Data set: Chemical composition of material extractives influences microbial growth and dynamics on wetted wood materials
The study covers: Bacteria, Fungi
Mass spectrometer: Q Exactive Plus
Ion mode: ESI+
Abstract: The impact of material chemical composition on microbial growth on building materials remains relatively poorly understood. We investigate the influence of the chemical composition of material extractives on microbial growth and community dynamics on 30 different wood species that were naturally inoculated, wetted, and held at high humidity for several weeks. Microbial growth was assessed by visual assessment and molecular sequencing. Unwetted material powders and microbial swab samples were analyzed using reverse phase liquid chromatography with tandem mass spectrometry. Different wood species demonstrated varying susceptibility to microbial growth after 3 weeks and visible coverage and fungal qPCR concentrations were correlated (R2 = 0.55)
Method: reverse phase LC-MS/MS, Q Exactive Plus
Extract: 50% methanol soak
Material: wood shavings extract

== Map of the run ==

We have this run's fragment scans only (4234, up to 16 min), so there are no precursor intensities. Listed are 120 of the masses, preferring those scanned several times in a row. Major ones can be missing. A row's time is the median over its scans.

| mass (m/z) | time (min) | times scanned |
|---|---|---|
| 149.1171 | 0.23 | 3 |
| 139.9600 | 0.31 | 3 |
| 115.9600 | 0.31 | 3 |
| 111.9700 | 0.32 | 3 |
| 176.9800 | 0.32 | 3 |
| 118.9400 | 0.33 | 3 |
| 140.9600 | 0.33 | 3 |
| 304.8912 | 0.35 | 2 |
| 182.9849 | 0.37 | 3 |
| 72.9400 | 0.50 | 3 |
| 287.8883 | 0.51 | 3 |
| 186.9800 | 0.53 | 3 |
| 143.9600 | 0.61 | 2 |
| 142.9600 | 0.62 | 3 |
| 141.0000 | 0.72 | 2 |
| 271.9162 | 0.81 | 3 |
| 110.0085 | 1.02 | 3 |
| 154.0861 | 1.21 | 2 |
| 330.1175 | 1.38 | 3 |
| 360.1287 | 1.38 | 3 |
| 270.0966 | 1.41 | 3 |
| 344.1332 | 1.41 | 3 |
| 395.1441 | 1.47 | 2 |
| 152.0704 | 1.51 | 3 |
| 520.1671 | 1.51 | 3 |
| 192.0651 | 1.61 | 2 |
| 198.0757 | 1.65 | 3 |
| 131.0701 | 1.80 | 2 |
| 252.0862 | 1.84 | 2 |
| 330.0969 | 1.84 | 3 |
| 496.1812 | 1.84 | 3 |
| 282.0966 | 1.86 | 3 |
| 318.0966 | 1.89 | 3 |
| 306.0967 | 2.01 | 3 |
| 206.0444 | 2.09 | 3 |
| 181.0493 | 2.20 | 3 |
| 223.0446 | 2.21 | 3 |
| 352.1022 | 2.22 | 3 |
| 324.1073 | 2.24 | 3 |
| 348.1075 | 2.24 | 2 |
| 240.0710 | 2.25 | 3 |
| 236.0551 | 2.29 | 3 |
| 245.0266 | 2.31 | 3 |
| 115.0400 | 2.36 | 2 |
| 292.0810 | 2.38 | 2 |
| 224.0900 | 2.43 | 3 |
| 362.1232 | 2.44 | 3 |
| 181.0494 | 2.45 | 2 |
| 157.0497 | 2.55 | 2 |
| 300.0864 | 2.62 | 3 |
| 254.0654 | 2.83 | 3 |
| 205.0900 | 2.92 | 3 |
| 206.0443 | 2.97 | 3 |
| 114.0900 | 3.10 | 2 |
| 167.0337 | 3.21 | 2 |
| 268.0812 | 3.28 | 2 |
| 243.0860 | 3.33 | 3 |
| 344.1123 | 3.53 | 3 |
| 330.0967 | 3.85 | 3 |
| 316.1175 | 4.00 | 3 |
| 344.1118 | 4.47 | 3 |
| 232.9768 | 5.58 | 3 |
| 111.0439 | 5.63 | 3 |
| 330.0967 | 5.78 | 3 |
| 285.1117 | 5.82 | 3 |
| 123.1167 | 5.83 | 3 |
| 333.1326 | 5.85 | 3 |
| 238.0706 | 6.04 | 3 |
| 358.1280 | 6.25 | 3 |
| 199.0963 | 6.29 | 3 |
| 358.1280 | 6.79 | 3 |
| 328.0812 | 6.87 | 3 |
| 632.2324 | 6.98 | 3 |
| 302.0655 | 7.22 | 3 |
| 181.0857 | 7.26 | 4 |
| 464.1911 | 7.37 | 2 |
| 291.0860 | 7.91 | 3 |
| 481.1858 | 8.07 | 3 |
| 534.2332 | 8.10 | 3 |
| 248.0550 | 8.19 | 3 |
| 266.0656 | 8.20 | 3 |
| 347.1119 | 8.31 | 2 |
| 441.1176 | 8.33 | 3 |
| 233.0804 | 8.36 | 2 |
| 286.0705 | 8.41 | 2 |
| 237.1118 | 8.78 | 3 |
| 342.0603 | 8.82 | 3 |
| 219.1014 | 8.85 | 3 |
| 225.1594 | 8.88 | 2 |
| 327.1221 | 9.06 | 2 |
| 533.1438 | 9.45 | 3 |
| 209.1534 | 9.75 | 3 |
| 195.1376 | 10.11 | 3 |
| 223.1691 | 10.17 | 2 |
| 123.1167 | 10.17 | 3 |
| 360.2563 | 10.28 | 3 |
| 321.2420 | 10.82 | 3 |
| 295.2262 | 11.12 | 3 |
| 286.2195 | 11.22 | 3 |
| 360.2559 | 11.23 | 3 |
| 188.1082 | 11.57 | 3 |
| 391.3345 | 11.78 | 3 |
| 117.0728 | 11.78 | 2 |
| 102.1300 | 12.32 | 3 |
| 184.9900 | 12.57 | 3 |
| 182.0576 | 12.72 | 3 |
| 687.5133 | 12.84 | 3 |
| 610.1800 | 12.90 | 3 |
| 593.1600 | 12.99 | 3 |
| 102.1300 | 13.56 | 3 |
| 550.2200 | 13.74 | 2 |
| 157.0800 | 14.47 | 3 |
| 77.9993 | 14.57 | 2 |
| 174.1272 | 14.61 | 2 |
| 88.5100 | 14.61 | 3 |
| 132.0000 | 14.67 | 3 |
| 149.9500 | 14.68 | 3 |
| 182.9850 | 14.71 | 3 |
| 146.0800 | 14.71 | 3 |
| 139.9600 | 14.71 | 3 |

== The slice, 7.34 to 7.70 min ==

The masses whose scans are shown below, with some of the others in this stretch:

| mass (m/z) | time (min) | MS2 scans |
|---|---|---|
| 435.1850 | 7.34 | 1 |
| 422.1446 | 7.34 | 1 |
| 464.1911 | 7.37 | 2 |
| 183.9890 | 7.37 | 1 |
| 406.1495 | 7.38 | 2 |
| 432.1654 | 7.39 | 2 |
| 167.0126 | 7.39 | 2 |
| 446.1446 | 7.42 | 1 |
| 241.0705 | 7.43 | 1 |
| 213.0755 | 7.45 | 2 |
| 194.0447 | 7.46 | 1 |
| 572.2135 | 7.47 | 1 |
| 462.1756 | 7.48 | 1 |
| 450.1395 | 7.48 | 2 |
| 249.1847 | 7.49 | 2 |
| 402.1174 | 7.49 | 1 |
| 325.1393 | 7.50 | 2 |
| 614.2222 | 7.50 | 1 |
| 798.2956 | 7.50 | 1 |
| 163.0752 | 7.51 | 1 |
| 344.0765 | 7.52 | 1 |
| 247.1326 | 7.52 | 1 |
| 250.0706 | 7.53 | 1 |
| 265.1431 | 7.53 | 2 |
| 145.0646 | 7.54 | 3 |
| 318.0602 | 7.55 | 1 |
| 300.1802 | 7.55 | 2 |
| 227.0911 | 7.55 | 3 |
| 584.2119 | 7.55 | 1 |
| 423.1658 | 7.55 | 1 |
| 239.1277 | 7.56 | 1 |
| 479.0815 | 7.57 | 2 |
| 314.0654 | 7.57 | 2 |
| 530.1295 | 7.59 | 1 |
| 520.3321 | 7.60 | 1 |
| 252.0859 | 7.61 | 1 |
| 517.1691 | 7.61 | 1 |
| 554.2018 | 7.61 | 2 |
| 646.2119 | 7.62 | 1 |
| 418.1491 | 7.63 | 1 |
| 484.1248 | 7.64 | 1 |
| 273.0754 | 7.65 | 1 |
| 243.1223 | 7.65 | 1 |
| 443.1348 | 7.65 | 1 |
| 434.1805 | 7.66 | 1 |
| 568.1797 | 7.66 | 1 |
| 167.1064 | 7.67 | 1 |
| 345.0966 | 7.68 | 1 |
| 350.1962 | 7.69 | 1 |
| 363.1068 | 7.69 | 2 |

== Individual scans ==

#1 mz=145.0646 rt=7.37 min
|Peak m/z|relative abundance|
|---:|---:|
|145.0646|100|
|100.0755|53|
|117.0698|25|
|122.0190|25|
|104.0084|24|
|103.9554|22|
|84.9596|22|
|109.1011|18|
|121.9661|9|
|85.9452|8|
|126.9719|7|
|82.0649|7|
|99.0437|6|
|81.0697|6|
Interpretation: The ion is C10H9O+. This ion alone may not settle the call. Much of the strong signal is not assigned to this ion.

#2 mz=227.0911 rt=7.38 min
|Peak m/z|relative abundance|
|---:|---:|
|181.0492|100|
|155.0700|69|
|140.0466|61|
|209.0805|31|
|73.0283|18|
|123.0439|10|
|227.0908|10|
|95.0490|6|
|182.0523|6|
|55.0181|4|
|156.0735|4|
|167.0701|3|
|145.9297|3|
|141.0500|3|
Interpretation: [M+H]+ of C11H14O5, probably COc1cc(C(=O)CCO)cc(OC)c1O. Class: Organooxygen compounds.
Peaks:
227.0908: C11H15O5+ (precursor)
209.0805: C11H13O4+
181.0492: C9H9O4+
155.0700: C8H11O3+ (*c1cc(OC)c(O)c(OC)c1)
140.0466: C7H8O3+•
123.0439: C7H7O2+
95.0490: C6H7O+
73.0283: C3H5O2+
Possible structures for C11H14O5 [M+H]+ (probability):
COc1cc(C(=O)CCO)cc(OC)c1O, p=73%
not listed, p=27%

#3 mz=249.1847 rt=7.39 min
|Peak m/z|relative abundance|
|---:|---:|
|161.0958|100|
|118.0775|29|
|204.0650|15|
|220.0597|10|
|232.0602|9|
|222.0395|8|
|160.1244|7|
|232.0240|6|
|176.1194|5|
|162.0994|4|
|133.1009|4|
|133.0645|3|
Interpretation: Likely formula C16H24O2 ([M+H]+, ion C16H25O2+). Class: Organooxygen compounds.
Peaks:
161.0958: C11H13O+
118.0775: C9H10+•

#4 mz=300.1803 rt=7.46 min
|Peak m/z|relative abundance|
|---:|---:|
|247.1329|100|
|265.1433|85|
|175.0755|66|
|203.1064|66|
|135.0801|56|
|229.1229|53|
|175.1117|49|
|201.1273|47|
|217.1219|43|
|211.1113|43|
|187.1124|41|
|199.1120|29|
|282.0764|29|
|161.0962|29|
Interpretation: Likely formula C15H22O5 ([M+NH4]+, ion C15H26NO5+).
Peaks:
265.1433: C15H21O4+
247.1329: C15H19O3+
229.1229: C15H17O2+
217.1219: C14H17O2+
211.1113: C15H15O+
203.1064: C13H15O2+
201.1273: C14H17O+
199.1120: C14H15O+
187.1124: C13H15O+
175.1117: C12H15O+
161.0962: C11H13O+
135.0801: C9H11O+

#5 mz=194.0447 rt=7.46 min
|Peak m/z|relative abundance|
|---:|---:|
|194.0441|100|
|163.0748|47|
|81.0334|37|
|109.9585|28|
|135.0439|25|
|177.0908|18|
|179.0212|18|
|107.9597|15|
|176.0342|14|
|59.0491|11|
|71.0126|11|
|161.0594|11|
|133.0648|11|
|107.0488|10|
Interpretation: Ion formula probably C9H8NO4+.

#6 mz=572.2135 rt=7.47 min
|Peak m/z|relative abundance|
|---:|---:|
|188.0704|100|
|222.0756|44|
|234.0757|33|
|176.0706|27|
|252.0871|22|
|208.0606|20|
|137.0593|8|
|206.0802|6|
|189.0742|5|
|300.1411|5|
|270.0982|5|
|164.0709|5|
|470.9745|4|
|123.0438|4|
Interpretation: Tentative formulas, best first: C29H34NO11+ 0.38.

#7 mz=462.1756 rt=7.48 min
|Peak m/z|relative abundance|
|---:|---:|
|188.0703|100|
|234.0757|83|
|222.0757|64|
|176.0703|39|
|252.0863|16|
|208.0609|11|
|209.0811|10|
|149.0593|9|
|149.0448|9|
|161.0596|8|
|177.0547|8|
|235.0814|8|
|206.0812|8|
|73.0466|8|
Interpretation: Ion formula probably C23H28NO9+.
Peaks:
252.0863: C12H14NO5+
234.0757: C12H12NO4+
222.0757: C11H12NO4+
209.0811: C11H13O4+
208.0609: C10H10NO4+
206.0812: C11H12NO3+
188.0703: C11H10NO2+
177.0547: C10H9O3+
176.0703: C10H10NO2+
161.0596: C10H9O2+
149.0593: C9H9O2+
149.0448: C5H9O5+

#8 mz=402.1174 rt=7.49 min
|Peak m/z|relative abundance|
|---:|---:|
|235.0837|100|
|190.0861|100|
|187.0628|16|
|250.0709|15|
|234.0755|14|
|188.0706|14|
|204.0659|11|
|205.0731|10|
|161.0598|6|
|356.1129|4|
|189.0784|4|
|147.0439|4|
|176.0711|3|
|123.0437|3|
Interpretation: Tentative formulas, best first: C20H20NO8+ 0.88. The first would be C20H19NO8 as [M+H]+. Assuming C20H20NO8+: assigned ions: 356.1129 C19H18NO6+, 250.0709 C12H12NO5+, 234.0755 C12H12NO4+, 204.0659 C11H10NO3+, 190.0861 C11H12NO2+, 188.0706 C11H10NO2+, 161.0598 C10H9O2+.

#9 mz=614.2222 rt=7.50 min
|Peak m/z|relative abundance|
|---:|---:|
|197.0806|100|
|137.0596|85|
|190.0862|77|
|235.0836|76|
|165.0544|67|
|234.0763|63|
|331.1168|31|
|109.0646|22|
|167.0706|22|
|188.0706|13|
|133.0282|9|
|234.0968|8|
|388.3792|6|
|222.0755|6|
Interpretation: Tentative formulas, best first: C31H36NO12+ 0.48.

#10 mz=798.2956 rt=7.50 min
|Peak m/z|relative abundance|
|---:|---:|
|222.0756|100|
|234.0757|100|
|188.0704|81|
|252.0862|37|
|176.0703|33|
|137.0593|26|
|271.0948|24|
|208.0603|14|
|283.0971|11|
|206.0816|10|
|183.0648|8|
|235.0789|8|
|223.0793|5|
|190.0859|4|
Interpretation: Ion formula probably C40H48NO16+.
Peaks:
283.0971: C17H15O4+
271.0948: C16H15O4+
252.0862: C12H14NO5+
234.0757: C12H12NO4+
222.0756: C11H12NO4+
208.0603: C10H10NO4+
206.0816: C11H12NO3+
190.0859: C11H12NO2+
188.0704: C11H10NO2+
183.0648: C9H11O4+
176.0703: C10H10NO2+
137.0593: C8H9O2+

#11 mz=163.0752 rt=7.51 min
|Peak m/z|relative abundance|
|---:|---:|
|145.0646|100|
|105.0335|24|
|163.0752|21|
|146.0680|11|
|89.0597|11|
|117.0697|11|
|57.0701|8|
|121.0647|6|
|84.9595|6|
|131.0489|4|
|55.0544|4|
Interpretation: The ion is C10H11O2+. May be an in-source fragment.
Peaks:
163.0752: C10H11O2+ (precursor)
145.0646: C10H9O+
131.0489: C9H7O+
121.0647: C8H9O+
117.0697: C9H9+
105.0335: C7H5O+

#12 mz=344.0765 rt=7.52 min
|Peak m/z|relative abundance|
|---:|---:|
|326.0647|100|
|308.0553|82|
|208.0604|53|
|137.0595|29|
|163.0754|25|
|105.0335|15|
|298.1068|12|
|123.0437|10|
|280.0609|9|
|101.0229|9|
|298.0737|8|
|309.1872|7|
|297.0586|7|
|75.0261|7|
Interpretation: Likely formula C17H13NO7 ([M+H]+, ion C17H14NO7+).
Peaks:
326.0647: C17H12NO6+
308.0553: C17H10NO5+
280.0609: C16H10NO4+
208.0604: C10H10NO4+
137.0595: C8H9O2+
123.0437: C7H7O2+
105.0335: C7H5O+
101.0229: C4H5O3+

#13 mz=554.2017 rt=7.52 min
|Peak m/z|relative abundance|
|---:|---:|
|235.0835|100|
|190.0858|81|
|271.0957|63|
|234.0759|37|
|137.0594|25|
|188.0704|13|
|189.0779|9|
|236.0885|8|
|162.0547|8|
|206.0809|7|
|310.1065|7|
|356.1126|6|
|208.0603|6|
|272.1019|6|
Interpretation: Tentative formulas, best first: C29H32NO10+ 0.55. Assuming C29H32NO10+: fragments: 356.1126 C19H18NO6+, 310.1065 C18H16NO4+, 271.0957 C16H15O4+, 234.0759 C12H12NO4+, 208.0603 C10H10NO4+, 206.0809 C11H12NO3+, 190.0858 C11H12NO2+, 188.0704 C11H10NO2+, 162.0547 C9H8NO2+, 137.0594 C8H9O2+.

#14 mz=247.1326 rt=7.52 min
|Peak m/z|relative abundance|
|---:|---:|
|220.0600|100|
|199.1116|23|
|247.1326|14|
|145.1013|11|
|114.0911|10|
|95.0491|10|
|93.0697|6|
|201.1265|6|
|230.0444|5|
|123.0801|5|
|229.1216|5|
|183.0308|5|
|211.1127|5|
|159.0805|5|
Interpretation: Appears at about the same time as scan 4, and together they fit one molecule, C15H22O5, as [M+NH4]+ there and [M+H-2H2O]+ here. That would make the ion C15H19O3+.

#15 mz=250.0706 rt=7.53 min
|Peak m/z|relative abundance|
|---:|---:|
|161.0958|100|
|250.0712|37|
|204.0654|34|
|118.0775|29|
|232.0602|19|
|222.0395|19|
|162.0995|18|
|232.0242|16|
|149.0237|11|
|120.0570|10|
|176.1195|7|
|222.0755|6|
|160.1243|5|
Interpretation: Likely formula C12H11NO5 ([M+H]+, ion C12H12NO5+).

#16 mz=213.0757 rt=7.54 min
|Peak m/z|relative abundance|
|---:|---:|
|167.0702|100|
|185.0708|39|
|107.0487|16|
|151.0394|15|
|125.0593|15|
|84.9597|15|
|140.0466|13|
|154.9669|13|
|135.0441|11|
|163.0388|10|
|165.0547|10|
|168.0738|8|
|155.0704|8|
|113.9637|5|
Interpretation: Precursor loses CH2O2 to 167.0702. By mass alone: 155.0704 C8H11O3+.

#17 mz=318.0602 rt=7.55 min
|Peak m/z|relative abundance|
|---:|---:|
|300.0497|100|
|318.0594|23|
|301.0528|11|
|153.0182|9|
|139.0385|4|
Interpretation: C15H12NO7+ fits the precursor's mass; [M+H]+ of C15H11NO7. Structure not assigned.
Peaks:
318.0594: C15H12NO7+ (precursor)
300.0497: C15H10NO6+
153.0182: C7H5O4+
139.0385: C7H7O3+

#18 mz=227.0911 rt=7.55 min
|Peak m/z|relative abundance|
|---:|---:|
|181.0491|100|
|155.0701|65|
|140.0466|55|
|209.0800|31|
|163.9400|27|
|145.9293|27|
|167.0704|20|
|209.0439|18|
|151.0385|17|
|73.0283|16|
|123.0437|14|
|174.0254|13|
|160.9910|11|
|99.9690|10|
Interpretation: Likely formula C11H14O5 ([M+H]+, ion C11H15O5+). Class: Organooxygen compounds.
Peaks:
209.0800: C11H13O4+
181.0491: C9H9O4+
167.0704: C9H11O3+
155.0701: C8H11O3+
151.0385: C8H7O3+
140.0466: C7H8O3+•
123.0437: C7H7O2+
73.0283: C3H5O2+

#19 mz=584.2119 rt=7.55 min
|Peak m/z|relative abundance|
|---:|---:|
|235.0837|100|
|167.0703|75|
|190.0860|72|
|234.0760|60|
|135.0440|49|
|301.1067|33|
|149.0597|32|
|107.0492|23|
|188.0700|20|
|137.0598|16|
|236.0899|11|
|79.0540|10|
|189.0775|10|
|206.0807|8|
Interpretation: Tentative formulas, best first: C30H34NO11+ 0.45. By mass alone: 107.0492 C7H7O+, 79.0540 C6H7+.

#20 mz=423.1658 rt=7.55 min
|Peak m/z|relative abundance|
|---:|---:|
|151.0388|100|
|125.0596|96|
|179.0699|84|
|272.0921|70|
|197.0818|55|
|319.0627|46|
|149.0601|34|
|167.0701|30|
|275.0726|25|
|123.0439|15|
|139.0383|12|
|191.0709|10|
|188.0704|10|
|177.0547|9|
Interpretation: The ion is C21H27O9+.
Peaks:
191.0709: C11H11O3+
179.0699: C10H11O3+
177.0547: C10H9O3+
167.0701: C9H11O3+
151.0388: C8H7O3+
149.0601: C9H9O2+
139.0383: C7H7O3+
125.0596: C7H9O2+
123.0439: C7H7O2+

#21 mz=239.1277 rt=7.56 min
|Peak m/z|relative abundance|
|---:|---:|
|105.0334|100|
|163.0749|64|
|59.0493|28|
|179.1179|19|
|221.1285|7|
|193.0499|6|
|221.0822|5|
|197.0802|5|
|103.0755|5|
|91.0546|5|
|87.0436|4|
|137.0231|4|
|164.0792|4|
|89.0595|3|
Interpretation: Likely formula C13H18O4 ([M+H]+, ion C13H19O4+).
Peaks:
197.0802: C10H13O4+
163.0749: C10H11O2+
105.0334: C7H5O+
103.0755: C5H11O2+
91.0546: C7H7+
87.0436: C4H7O2+
59.0493: C3H7O+
Possible structures for C13H18O4 [M+H]+ (probability):
2-[2-(2-methoxyethoxy)ethoxy]-1-phenylethanone, COCCOCCOCC(=O)c1ccccc1, p=14%
1-(2-hydroxypropoxy)propan-2-yl benzoate, CC(O)COCC(C)OC(=O)c1ccccc1, p=9%
not listed, p=77%

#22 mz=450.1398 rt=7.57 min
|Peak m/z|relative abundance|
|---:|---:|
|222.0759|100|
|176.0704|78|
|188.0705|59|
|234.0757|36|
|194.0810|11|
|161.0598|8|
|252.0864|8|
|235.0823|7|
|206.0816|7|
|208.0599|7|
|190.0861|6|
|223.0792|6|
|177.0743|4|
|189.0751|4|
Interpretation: Ion formula probably C21H24NO10+.
Peaks:
252.0864: C12H14NO5+
235.0823: C9H15O7+
234.0757: C12H12NO4+
222.0759: C11H12NO4+
208.0599: C10H10NO4+
206.0816: C11H12NO3+
194.0810: C10H12NO3+
190.0861: C11H12NO2+
188.0705: C11H10NO2+
176.0704: C10H10NO2+
161.0598: C10H9O2+

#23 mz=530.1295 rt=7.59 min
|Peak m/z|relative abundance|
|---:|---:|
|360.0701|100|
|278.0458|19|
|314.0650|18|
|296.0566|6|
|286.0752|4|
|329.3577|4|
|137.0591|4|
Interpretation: Tentative formulas, best first: C25H24NO12+ 0.64; C17H30N3O12P2+ 0.19. Assuming C25H24NO12+: fragments: 360.0701 C17H14NO8+, 314.0650 C16H12NO6+, 296.0566 C16H10NO5+.

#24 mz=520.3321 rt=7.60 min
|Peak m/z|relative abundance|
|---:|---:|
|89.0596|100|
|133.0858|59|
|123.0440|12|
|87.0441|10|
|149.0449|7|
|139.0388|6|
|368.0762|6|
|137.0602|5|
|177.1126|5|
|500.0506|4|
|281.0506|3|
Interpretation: [M+NH4]+ of C22H46O12: undecaethylene glycol, OCCOCCOCCOCCOCCOCCOCCOCCOCCOCCOCCO. Class: Organooxygen compounds.
Peaks:
177.1126: C8H17O4+ (*CCOCCOCCOCCO)
149.0449: C5H9O5+
139.0388: C7H7O3+
137.0602: C8H9O2+
133.0858: C6H13O3+ (*CCOCCOCCO)
123.0440: C7H7O2+
89.0596: C4H9O2+ (*CCOCCO)
87.0441: C4H7O2+
Possible structures for C22H46O12 [M+NH4]+ (probability):
undecaethylene glycol, OCCOCCOCCOCCOCCOCCOCCOCCOCCOCCOCCO, p=92%
not listed, p=8%

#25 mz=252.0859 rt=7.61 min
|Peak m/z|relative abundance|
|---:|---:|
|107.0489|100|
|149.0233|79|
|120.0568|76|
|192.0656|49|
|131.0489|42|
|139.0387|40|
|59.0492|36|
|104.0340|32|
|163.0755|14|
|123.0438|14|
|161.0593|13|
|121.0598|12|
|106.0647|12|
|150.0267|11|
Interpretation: Likely formula C12H13NO5 ([M+H]+, ion C12H14NO5+).
Peaks:
192.0656: C10H10NO3+
163.0755: C10H11O2+
161.0593: C10H9O2+
149.0233: C8H5O3+
139.0387: C7H7O3+
131.0489: C9H7O+
123.0438: C7H7O2+
120.0568: C8H8O+•
107.0489: C7H7O+
106.0647: C7H8N+
104.0340: C3H6NO3+
59.0492: C3H7O+

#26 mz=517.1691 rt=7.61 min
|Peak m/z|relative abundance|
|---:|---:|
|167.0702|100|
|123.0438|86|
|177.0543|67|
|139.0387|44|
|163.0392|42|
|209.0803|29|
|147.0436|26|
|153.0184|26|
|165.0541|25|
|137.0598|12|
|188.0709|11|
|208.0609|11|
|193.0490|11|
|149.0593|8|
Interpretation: Likely formula C26H28O11 ([M+H]+, ion C26H29O11+).
Peaks:
209.0803: C11H13O4+
193.0490: C10H9O4+
177.0543: C10H9O3+
167.0702: C9H11O3+
165.0541: C9H9O3+
163.0392: C9H7O3+
153.0184: C7H5O4+
149.0593: C9H9O2+
147.0436: C9H7O2+
139.0387: C7H7O3+
137.0598: C8H9O2+
123.0438: C7H7O2+

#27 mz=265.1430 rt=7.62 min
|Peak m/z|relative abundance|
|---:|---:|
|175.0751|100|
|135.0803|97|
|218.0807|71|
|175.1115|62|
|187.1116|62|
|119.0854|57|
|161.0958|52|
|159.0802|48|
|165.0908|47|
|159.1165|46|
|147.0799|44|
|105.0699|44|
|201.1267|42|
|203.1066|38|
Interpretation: Elutes with scan 4, and together they fit one molecule, C15H22O5, as [M+NH4]+ there and [M+H-H2O]+ here. So this ion is probably C15H21O4+.
Peaks:
203.1066: C13H15O2+
201.1267: C14H17O+
187.1116: C13H15O+
175.1115: C12H15O+
175.0751: C11H11O2+
165.0908: C10H13O2+
161.0958: C11H13O+
159.1165: C12H15+
159.0802: C11H11O+
147.0799: C10H11O+
135.0803: C9H11O+
119.0854: C9H11+
105.0699: C8H9+

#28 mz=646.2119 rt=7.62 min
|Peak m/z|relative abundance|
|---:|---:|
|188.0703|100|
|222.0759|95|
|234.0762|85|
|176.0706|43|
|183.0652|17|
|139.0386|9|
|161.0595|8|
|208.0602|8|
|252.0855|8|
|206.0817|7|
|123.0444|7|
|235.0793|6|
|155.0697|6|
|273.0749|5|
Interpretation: Tentative formulas, best first: C31H36NO14+ 0.60. The first would be C31H32O14 as [M+NH4]+. Assuming C31H36NO14+: peaks explained: 273.0749 C15H13O5+, 252.0855 C12H14NO5+, 234.0762 C12H12NO4+, 222.0759 C11H12NO4+, 208.0602 C10H10NO4+, 206.0817 C11H12NO3+, 188.0703 C11H10NO2+, 183.0652 C9H11O4+, 176.0706 C10H10NO2+, 161.0595 C10H9O2+, 155.0697 C8H11O3+, 139.0386 C7H7O3+, 123.0444 C7H7O2+.

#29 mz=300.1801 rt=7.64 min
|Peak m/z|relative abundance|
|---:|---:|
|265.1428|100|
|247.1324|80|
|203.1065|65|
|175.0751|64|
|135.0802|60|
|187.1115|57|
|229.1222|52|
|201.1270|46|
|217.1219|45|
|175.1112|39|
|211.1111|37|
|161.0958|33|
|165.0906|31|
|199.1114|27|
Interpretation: Likely formula C15H22O5 ([M+NH4]+, ion C15H26NO5+).
Peaks:
265.1428: C15H21O4+
247.1324: C15H19O3+
229.1222: C15H17O2+
217.1219: C14H17O2+
211.1111: C15H15O+
203.1065: C13H15O2+
201.1270: C14H17O+
199.1114: C14H15O+
187.1115: C13H15O+
175.1112: C12H15O+
165.0906: C10H13O2+
161.0958: C11H13O+
135.0802: C9H11O+

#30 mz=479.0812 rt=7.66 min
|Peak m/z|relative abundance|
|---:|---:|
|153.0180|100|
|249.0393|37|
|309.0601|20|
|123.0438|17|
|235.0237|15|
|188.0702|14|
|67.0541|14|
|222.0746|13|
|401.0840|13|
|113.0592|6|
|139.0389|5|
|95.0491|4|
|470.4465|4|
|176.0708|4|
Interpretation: Likely formula C21H18O13 ([M+H]+, ion C21H19O13+).
Peaks:
401.0840: C20H17O9+
309.0601: C14H13O8+
249.0393: C12H9O6+
235.0237: C11H7O6+
153.0180: C7H5O4+
139.0389: C7H7O3+
123.0438: C7H7O2+
113.0592: C6H9O2+
95.0491: C6H7O+
67.0541: C5H7+

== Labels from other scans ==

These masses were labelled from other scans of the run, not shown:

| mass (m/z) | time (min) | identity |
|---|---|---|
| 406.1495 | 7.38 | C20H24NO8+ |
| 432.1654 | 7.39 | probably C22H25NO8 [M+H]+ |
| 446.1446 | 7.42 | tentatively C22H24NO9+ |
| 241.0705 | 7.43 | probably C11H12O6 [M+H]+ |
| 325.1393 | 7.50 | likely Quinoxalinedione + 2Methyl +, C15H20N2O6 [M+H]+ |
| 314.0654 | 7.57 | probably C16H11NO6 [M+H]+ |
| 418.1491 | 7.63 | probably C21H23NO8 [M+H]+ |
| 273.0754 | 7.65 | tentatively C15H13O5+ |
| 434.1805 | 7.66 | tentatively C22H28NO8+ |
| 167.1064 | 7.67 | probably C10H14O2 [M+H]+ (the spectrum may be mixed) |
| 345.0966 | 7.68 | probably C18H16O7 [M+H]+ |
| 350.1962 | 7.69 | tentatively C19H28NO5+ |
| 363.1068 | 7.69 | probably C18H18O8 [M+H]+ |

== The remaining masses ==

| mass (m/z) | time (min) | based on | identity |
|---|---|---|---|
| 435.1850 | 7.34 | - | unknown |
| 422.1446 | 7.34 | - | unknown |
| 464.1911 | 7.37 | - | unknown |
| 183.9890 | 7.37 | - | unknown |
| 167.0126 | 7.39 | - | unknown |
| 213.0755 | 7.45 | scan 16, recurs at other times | unknown (perhaps background, or a peak's tail) |
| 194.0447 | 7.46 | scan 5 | tentatively C9H8NO4+ |
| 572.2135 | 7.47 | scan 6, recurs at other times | unknown (perhaps background, or a peak's tail) |
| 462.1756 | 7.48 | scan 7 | tentatively C23H28NO9+ |
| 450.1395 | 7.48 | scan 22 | tentatively C21H24NO10+ |
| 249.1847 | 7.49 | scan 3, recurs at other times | probably C16H24O2 [M+H]+ (perhaps background, or a peak's tail) |
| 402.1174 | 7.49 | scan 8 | unknown |
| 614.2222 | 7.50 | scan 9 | unknown |
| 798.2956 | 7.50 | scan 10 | tentatively C40H48NO16+ |
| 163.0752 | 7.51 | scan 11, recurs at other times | C10H11O2+ (perhaps background, or a peak's tail) |
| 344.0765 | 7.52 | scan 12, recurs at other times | probably C17H13NO7 [M+H]+ (perhaps background, or a peak's tail) |
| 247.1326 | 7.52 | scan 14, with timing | probably [M+H-2H2O]+ of the molecule that gives 300.1802 (C15H22O5) |
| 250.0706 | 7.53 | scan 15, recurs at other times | probably C12H11NO5 [M+H]+ (perhaps background, or a peak's tail) |
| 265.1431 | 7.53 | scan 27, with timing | probably [M+H-H2O]+ of the molecule that gives 300.1802 (C15H22O5) |
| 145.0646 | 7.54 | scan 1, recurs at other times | probably C10H9O+ (the spectrum may be mixed) (perhaps background, or a peak's tail) |
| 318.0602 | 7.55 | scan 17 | probably C15H11NO7 [M+H]+ |
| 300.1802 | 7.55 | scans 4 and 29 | probably C15H22O5 [M+NH4]+ |
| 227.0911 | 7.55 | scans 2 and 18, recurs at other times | likely COc1cc(C(=O)CCO)cc(OC)c1O, C11H14O5 [M+H]+ (perhaps background, or a peak's tail) |
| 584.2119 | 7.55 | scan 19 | unknown |
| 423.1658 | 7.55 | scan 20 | C21H27O9+ |
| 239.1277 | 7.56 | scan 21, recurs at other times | probably C13H18O4 [M+H]+ (perhaps background, or a peak's tail) |
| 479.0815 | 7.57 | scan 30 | probably C21H18O13 [M+H]+ |
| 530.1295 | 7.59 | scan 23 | unknown |
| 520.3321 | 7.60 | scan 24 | undecaethylene glycol, C22H46O12 [M+NH4]+, usually a lab contaminant |
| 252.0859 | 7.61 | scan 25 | probably C12H13NO5 [M+H]+ |
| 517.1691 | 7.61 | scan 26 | probably C26H28O11 [M+H]+ |
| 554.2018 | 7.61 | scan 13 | unknown |
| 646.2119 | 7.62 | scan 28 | unknown |
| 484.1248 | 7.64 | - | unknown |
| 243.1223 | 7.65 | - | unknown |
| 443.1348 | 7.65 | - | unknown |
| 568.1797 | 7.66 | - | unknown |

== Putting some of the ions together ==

- At 7.55 min, 3 masses probably come from one molecule, C15H22O5: 300.1802 [M+NH4]+, 265.1431 [M+H-H2O]+ and 247.1326 [M+H-2H2O]+.